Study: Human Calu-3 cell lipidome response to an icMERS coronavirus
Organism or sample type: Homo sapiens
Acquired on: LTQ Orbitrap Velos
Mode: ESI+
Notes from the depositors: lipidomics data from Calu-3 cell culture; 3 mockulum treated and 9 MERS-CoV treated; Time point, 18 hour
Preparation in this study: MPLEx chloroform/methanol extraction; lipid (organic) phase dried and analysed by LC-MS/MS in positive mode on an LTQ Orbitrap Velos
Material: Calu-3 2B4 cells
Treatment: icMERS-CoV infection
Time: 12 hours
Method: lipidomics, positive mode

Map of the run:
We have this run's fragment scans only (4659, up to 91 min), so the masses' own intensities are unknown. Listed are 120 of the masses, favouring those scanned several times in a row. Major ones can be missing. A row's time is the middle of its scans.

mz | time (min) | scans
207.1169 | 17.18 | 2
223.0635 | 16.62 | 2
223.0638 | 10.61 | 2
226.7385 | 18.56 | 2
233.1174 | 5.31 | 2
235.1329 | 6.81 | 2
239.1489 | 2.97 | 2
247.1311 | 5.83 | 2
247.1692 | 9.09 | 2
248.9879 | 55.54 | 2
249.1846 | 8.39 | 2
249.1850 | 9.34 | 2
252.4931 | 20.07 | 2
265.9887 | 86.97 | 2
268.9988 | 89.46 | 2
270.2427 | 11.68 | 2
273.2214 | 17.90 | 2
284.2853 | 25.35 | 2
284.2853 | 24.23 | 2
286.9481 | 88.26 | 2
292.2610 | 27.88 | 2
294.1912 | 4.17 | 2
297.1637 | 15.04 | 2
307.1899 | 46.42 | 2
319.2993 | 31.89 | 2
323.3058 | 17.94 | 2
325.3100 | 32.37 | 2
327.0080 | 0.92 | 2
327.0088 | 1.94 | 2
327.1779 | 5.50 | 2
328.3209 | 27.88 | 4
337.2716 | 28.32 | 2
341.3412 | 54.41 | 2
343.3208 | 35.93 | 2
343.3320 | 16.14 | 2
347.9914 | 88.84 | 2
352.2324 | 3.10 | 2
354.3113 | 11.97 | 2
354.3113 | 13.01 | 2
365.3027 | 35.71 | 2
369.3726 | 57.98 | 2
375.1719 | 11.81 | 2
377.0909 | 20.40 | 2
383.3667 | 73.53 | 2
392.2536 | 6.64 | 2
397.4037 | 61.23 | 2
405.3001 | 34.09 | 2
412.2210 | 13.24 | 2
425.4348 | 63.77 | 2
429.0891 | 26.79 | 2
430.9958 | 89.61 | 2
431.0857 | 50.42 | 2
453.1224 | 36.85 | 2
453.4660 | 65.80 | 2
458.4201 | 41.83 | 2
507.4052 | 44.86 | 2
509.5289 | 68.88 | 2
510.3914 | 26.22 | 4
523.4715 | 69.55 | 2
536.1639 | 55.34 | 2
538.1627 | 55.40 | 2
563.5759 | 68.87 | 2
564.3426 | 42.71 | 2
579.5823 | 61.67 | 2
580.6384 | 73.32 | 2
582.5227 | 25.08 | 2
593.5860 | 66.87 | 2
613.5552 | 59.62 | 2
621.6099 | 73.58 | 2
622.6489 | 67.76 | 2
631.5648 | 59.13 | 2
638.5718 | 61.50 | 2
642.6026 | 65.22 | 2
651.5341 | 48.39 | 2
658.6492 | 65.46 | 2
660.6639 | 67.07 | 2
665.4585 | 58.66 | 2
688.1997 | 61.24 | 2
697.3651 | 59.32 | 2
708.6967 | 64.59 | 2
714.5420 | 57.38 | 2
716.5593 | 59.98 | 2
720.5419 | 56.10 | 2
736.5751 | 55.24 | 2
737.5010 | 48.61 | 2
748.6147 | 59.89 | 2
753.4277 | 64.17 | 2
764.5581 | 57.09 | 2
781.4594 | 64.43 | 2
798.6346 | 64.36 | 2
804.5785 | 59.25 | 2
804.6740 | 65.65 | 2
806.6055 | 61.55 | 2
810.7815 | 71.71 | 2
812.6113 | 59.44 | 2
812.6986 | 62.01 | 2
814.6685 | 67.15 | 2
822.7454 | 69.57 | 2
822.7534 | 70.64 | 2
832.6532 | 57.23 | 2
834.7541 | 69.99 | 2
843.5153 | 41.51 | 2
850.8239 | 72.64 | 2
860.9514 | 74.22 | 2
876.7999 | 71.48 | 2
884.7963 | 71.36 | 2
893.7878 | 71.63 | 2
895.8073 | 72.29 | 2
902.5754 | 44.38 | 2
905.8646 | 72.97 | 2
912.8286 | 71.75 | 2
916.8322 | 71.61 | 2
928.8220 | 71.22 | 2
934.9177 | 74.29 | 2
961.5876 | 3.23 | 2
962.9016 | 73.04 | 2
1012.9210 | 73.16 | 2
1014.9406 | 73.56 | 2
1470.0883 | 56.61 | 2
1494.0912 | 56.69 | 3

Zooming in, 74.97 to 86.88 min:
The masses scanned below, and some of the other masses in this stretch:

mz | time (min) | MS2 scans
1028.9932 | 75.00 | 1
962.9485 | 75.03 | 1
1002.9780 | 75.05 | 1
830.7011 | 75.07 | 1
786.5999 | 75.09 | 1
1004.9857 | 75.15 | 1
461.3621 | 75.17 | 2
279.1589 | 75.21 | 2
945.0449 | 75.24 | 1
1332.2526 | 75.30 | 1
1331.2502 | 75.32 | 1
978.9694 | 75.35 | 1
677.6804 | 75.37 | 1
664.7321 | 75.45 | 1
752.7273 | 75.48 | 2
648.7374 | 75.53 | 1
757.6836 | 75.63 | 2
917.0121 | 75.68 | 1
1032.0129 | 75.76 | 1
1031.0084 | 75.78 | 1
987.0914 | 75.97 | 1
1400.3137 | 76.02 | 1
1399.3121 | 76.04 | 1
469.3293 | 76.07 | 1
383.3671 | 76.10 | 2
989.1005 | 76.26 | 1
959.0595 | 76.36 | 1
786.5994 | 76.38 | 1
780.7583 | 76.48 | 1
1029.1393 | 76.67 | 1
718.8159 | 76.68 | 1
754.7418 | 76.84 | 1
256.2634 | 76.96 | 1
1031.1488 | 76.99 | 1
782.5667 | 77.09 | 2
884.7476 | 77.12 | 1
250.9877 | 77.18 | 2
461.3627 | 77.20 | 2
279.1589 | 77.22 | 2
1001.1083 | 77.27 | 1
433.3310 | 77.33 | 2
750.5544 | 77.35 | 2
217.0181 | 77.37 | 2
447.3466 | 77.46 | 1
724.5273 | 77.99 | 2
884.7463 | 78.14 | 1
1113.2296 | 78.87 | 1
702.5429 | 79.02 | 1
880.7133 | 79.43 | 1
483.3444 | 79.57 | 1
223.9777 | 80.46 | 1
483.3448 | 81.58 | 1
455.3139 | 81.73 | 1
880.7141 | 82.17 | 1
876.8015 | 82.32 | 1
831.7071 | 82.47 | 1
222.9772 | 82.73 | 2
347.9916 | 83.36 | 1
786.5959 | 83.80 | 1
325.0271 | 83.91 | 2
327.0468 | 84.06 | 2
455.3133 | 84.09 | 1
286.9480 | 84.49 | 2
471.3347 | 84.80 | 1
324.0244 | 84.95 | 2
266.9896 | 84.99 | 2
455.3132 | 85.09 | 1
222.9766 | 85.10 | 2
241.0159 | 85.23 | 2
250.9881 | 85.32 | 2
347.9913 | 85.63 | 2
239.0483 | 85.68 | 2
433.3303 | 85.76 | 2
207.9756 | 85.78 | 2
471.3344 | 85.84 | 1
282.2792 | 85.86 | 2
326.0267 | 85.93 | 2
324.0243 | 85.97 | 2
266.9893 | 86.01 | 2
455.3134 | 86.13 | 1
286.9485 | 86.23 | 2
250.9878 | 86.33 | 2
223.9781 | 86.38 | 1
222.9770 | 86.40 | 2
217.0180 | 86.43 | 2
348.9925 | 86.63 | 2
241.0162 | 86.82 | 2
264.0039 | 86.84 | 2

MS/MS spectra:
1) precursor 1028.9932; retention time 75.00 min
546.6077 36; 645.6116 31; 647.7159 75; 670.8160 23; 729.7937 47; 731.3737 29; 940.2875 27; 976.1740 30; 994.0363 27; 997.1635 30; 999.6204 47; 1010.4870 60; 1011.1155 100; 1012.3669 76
Ion formula probably C67H130NO5+. A better scan would help confirm this.

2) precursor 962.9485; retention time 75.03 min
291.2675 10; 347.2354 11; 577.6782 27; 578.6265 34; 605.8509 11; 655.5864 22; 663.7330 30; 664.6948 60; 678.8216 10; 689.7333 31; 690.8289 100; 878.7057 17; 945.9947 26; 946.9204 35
Ion formula probably C62H124NO5+. A better scan would help confirm this.

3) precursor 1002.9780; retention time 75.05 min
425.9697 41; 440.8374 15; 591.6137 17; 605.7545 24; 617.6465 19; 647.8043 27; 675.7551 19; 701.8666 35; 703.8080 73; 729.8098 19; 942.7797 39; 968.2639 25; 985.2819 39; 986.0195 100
Ion formula probably C65H128NO5+. A better scan would help confirm this.

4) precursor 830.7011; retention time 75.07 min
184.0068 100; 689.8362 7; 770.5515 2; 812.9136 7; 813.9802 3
Ion formula probably C48H97NO7P+. A better scan would help confirm this.

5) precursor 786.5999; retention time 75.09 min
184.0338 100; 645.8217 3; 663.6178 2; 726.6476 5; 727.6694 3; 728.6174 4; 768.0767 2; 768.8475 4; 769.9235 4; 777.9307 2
Ion formula probably C44H85NO8P+.

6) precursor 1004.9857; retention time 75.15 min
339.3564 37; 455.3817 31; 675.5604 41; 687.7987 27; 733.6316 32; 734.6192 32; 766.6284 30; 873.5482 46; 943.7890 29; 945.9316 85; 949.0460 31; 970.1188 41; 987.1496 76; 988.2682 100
Ion formula probably C65H128NO5+. The selected precursor is its M+2 isotope peak.

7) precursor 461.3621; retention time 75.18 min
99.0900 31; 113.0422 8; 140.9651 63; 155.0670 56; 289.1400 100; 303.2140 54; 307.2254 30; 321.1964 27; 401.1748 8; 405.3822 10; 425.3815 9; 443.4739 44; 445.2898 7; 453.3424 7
Ion formula probably C29H49O4+. A better scan would help confirm this. Much of the strong signal is not assigned to this ion.

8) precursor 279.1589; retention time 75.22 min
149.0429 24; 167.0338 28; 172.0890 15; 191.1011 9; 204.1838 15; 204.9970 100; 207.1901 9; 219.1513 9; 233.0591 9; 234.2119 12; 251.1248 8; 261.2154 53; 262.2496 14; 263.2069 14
Ion formula probably C16H23O4+. Much of the strong signal is not assigned to this ion.

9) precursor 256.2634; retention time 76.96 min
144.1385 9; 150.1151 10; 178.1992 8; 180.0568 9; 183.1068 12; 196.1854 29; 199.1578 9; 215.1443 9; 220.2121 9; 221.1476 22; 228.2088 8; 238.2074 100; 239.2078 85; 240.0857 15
Ion formula probably C16H34NO+.

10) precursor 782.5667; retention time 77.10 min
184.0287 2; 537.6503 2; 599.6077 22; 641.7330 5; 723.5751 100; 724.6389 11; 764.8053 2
The ion is C42H82NNaO8P+. A better scan would help confirm this.

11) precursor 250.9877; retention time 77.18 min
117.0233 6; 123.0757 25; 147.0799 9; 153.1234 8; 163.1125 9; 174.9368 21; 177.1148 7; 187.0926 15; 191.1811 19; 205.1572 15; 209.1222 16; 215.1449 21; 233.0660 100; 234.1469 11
Reads as inorganic or metal-containing ion. A better scan would help confirm this. (p = 0.78)

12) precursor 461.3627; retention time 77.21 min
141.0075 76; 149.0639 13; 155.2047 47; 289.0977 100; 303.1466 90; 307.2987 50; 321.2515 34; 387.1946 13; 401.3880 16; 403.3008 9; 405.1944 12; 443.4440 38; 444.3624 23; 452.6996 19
Ion formula probably C29H49O4+. A better scan would help confirm this. Much of the strong signal is not assigned to this ion.

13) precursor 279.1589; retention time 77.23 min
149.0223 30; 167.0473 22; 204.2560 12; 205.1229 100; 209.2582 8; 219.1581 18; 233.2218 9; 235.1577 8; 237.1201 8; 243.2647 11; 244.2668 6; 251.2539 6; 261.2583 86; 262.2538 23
The ion is C16H23O4+.

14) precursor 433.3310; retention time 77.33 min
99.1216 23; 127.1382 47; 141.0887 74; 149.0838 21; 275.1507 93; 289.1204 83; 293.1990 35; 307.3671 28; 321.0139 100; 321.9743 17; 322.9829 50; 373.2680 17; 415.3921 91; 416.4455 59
Ion formula probably C27H45O4+. Much of the strong signal is not assigned to this ion.

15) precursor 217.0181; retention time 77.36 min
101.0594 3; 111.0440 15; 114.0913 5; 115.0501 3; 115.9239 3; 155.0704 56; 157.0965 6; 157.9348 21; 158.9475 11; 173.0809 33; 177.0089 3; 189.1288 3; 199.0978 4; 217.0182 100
Low-mass fragments fit 111.0440 C6H7O2+. Formula: undetermined. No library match.

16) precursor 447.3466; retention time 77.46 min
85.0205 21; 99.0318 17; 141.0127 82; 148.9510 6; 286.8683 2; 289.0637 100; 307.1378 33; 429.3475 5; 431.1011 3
Ion formula probably C28H47O4+. A better scan would help confirm this. Much of the strong signal is not assigned to this ion.

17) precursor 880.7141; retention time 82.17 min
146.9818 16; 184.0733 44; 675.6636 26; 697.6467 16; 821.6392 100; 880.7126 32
Precursor loses C3H9N to 821.6392. Assigned product ions: 821.6392 C47H91NaO7P+, 146.9818 C2H5NaO4P+. Probably PC O-42:1, C50H100NO7P, as [M+Na]+. (p = 0.75)

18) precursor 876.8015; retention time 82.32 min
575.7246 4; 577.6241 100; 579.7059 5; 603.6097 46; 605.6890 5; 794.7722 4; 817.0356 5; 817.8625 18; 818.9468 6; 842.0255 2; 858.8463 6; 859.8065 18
Ion formula probably C55H106NO6+.

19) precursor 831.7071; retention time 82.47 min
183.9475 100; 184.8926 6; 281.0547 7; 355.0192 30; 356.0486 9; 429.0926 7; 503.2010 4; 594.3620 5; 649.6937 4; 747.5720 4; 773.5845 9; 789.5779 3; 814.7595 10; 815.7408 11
Ion formula probably C48H97NO7P+. The selected precursor is its M+1 isotope peak.

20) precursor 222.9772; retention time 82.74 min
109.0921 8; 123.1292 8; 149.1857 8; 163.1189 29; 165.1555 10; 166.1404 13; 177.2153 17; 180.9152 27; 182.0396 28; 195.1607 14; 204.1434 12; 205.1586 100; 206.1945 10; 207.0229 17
Reads as inorganic or metal-containing ion. A better scan would help confirm this. (p = 0.78)

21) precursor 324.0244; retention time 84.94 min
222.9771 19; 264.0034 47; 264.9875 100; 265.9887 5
Precursor loses C2H4O2 to 264.0034. Ranked ion formulas (unconfirmed): C11H12NNaO7P+ 0.31; C6H16NO10P2+ 0.11. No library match.

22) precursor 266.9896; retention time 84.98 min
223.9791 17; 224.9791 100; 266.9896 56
Reads as inorganic or metal-containing ion. (p = 0.80)

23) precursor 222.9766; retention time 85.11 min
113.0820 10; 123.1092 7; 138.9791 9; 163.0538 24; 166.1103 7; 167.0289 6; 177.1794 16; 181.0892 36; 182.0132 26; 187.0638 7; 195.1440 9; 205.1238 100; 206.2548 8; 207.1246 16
Reads as inorganic or metal-containing ion. A better scan would help confirm this. (p = 0.78)

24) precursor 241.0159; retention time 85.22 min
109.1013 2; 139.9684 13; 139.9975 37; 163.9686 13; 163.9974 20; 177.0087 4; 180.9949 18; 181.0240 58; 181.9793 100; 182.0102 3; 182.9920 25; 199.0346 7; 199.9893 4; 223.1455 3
Likely calcium adduct ion: CaC4H13N2O5S+. (p = 0.69)

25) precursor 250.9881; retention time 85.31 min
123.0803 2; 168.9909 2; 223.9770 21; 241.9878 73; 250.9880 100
Reads as inorganic or metal-containing ion. (p = 0.80)

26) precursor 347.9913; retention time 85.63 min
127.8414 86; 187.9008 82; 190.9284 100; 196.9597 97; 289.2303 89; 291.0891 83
Reads as inorganic or metal-containing ion. (p = 0.65)

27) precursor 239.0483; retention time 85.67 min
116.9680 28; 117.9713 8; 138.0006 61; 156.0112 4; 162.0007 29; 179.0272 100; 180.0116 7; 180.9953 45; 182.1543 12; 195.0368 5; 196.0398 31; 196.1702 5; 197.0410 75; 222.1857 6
Reads as inorganic or metal-containing ion. A better scan would help confirm this. (p = 0.78)

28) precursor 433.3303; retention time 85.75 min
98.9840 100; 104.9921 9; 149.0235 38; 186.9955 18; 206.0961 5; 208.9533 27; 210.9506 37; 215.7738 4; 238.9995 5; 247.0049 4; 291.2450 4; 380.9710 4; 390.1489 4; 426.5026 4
Ion formula probably C27H45O4+. A better scan would help confirm this. Much of the strong signal is not assigned to this ion.

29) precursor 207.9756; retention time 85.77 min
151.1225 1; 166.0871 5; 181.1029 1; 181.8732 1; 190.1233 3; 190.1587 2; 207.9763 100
Formula: undetermined. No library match.

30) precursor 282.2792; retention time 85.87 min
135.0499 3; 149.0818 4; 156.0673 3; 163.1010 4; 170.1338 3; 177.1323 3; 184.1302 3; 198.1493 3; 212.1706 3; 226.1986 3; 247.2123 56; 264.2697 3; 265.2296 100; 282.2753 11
Ion formula probably C18H36NO+. Much of the strong signal is not assigned to this ion.

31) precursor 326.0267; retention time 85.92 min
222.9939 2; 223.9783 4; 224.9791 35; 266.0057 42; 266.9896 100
Precursor loses C2H4O2 to 266.0057. Ranked ion formulas (unconfirmed): C12H12N3O4S2+ 0.40; C14H7F3NO5+ 0.35. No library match.

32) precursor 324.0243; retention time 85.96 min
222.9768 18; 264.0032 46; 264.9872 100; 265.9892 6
Precursor loses C2H4O2 to 264.0032. Ranked ion formulas (unconfirmed): C8H16KNO8P+ 0.35. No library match.

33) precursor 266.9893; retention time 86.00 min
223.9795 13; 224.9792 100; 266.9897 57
Reads as inorganic or metal-containing ion. (p = 0.80)

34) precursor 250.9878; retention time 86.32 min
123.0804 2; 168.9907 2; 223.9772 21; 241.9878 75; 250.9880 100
Reads as inorganic or metal-containing ion. (p = 0.80)

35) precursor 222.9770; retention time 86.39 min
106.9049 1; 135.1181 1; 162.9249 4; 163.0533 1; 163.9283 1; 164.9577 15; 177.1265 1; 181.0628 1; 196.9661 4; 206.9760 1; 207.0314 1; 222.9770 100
Reads as inorganic or metal-containing ion. (p = 0.80)

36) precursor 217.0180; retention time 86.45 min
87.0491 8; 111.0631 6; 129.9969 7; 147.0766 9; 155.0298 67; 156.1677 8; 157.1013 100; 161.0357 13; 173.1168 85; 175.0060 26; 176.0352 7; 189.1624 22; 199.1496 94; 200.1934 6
Formula: undetermined. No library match.

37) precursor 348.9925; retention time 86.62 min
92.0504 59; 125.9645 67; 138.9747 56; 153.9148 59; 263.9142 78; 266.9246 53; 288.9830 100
Reads as inorganic or metal-containing ion. (p = 0.65)

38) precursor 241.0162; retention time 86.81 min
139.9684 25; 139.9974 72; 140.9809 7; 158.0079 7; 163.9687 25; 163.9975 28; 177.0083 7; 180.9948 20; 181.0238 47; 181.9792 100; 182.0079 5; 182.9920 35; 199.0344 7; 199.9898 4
Likely calcium adduct ion: CaC4H13N2O5S+. (p = 0.69)

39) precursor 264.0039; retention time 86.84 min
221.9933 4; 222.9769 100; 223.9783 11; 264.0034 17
Reads as inorganic or metal-containing ion. (p = 0.80)

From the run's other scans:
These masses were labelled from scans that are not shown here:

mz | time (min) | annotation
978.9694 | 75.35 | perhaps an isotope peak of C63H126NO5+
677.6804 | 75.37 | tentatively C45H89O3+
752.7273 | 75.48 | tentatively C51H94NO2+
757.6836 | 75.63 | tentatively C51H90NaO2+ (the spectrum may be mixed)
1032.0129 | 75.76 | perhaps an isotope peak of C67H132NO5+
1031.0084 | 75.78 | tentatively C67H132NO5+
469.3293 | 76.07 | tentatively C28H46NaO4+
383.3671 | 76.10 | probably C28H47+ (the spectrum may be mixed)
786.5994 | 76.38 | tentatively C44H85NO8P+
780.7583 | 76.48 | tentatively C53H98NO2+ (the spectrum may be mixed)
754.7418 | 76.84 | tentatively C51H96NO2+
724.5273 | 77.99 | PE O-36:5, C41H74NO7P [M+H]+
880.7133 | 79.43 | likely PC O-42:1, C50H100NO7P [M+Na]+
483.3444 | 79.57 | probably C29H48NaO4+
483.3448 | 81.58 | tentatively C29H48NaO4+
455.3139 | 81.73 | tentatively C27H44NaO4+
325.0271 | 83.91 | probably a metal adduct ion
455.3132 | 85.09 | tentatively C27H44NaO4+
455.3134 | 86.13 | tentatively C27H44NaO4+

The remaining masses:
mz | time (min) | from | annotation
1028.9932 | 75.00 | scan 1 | tentatively C67H130NO5+
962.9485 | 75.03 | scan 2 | tentatively C62H124NO5+
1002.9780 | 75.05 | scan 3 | tentatively C65H128NO5+
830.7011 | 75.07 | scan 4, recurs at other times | tentatively C48H97NO7P+ (perhaps background, or a peak's tail)
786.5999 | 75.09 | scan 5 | tentatively C44H85NO8P+
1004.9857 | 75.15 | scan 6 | perhaps an isotope peak of C65H128NO5+
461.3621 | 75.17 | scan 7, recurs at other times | tentatively C29H49O4+ (the spectrum may be mixed) (perhaps background, or a peak's tail)
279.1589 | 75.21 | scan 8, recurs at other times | tentatively C16H23O4+ (the spectrum may be mixed) (perhaps background, or a peak's tail)
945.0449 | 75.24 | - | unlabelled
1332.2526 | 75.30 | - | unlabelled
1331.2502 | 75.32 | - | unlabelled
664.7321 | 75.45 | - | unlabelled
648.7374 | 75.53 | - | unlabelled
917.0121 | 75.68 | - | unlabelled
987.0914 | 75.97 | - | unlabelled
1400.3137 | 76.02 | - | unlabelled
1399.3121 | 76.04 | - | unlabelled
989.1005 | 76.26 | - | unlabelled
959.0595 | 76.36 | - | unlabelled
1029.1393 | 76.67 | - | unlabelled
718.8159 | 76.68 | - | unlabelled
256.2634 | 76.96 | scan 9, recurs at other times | tentatively C16H34NO+ (perhaps background, or a peak's tail)
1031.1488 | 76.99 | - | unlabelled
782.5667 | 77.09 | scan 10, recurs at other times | probably C42H82NNaO8P+ (perhaps background, or a peak's tail)
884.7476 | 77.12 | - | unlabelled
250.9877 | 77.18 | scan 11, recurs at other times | probably an inorganic or metal-containing ion (perhaps background, or a peak's tail)
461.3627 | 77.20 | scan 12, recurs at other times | tentatively C29H49O4+ (the spectrum may be mixed) (perhaps background, or a peak's tail)
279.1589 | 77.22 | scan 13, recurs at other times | probably C16H23O4+ (perhaps background, or a peak's tail)
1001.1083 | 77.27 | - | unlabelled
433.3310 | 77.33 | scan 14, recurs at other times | tentatively C27H45O4+ (the spectrum may be mixed) (perhaps background, or a peak's tail)
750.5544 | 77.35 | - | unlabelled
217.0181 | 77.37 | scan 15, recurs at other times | unlabelled (perhaps background, or a peak's tail)
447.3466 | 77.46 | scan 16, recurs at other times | tentatively C28H47O4+ (the spectrum may be mixed) (perhaps background, or a peak's tail)
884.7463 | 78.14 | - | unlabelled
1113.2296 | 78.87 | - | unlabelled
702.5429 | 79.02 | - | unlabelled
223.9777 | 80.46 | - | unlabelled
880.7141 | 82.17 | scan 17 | likely PC O-42:1, C50H100NO7P [M+Na]+
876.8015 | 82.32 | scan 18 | tentatively C55H106NO6+
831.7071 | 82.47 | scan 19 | perhaps an isotope peak of C48H97NO7P+
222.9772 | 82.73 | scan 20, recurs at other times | probably an inorganic or metal-containing ion (perhaps background, or a peak's tail)
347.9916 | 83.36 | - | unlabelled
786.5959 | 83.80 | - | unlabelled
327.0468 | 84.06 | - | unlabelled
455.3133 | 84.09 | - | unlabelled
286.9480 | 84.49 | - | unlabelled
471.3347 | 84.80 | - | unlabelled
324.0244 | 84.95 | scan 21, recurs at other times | unlabelled (perhaps background, or a peak's tail)
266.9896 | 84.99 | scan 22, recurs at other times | probably an inorganic or metal-containing ion (perhaps background, or a peak's tail)
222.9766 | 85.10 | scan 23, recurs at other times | probably an inorganic or metal-containing ion (perhaps background, or a peak's tail)
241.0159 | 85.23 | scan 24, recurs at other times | probably a calcium adduct ion (perhaps background, or a peak's tail)
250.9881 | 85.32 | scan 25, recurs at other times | probably an inorganic or metal-containing ion (perhaps background, or a peak's tail)
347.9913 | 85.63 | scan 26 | probably an inorganic or metal-containing ion
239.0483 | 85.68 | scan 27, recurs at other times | probably an inorganic or metal-containing ion (perhaps background, or a peak's tail)
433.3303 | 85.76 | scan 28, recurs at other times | tentatively C27H45O4+ (the spectrum may be mixed) (perhaps background, or a peak's tail)
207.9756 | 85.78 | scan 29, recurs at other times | unlabelled (perhaps background, or a peak's tail)
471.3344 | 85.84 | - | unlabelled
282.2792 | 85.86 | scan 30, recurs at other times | tentatively C18H36NO+ (the spectrum may be mixed) (perhaps background, or a peak's tail)
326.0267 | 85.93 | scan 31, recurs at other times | unlabelled (perhaps background, or a peak's tail)
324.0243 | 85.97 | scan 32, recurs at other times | unlabelled (perhaps background, or a peak's tail)
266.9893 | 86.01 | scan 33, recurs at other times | probably an inorganic or metal-containing ion (perhaps background, or a peak's tail)
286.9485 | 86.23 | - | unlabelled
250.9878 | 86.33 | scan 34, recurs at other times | probably an inorganic or metal-containing ion (perhaps background, or a peak's tail)
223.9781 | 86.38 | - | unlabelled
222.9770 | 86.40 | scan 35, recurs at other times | probably an inorganic or metal-containing ion (perhaps background, or a peak's tail)
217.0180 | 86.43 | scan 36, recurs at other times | unlabelled (perhaps background, or a peak's tail)
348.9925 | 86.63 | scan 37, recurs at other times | probably an inorganic or metal-containing ion (perhaps background, or a peak's tail)
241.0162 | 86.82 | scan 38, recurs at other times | probably a calcium adduct ion (perhaps background, or a peak's tail)
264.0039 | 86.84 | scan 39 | probably an inorganic or metal-containing ion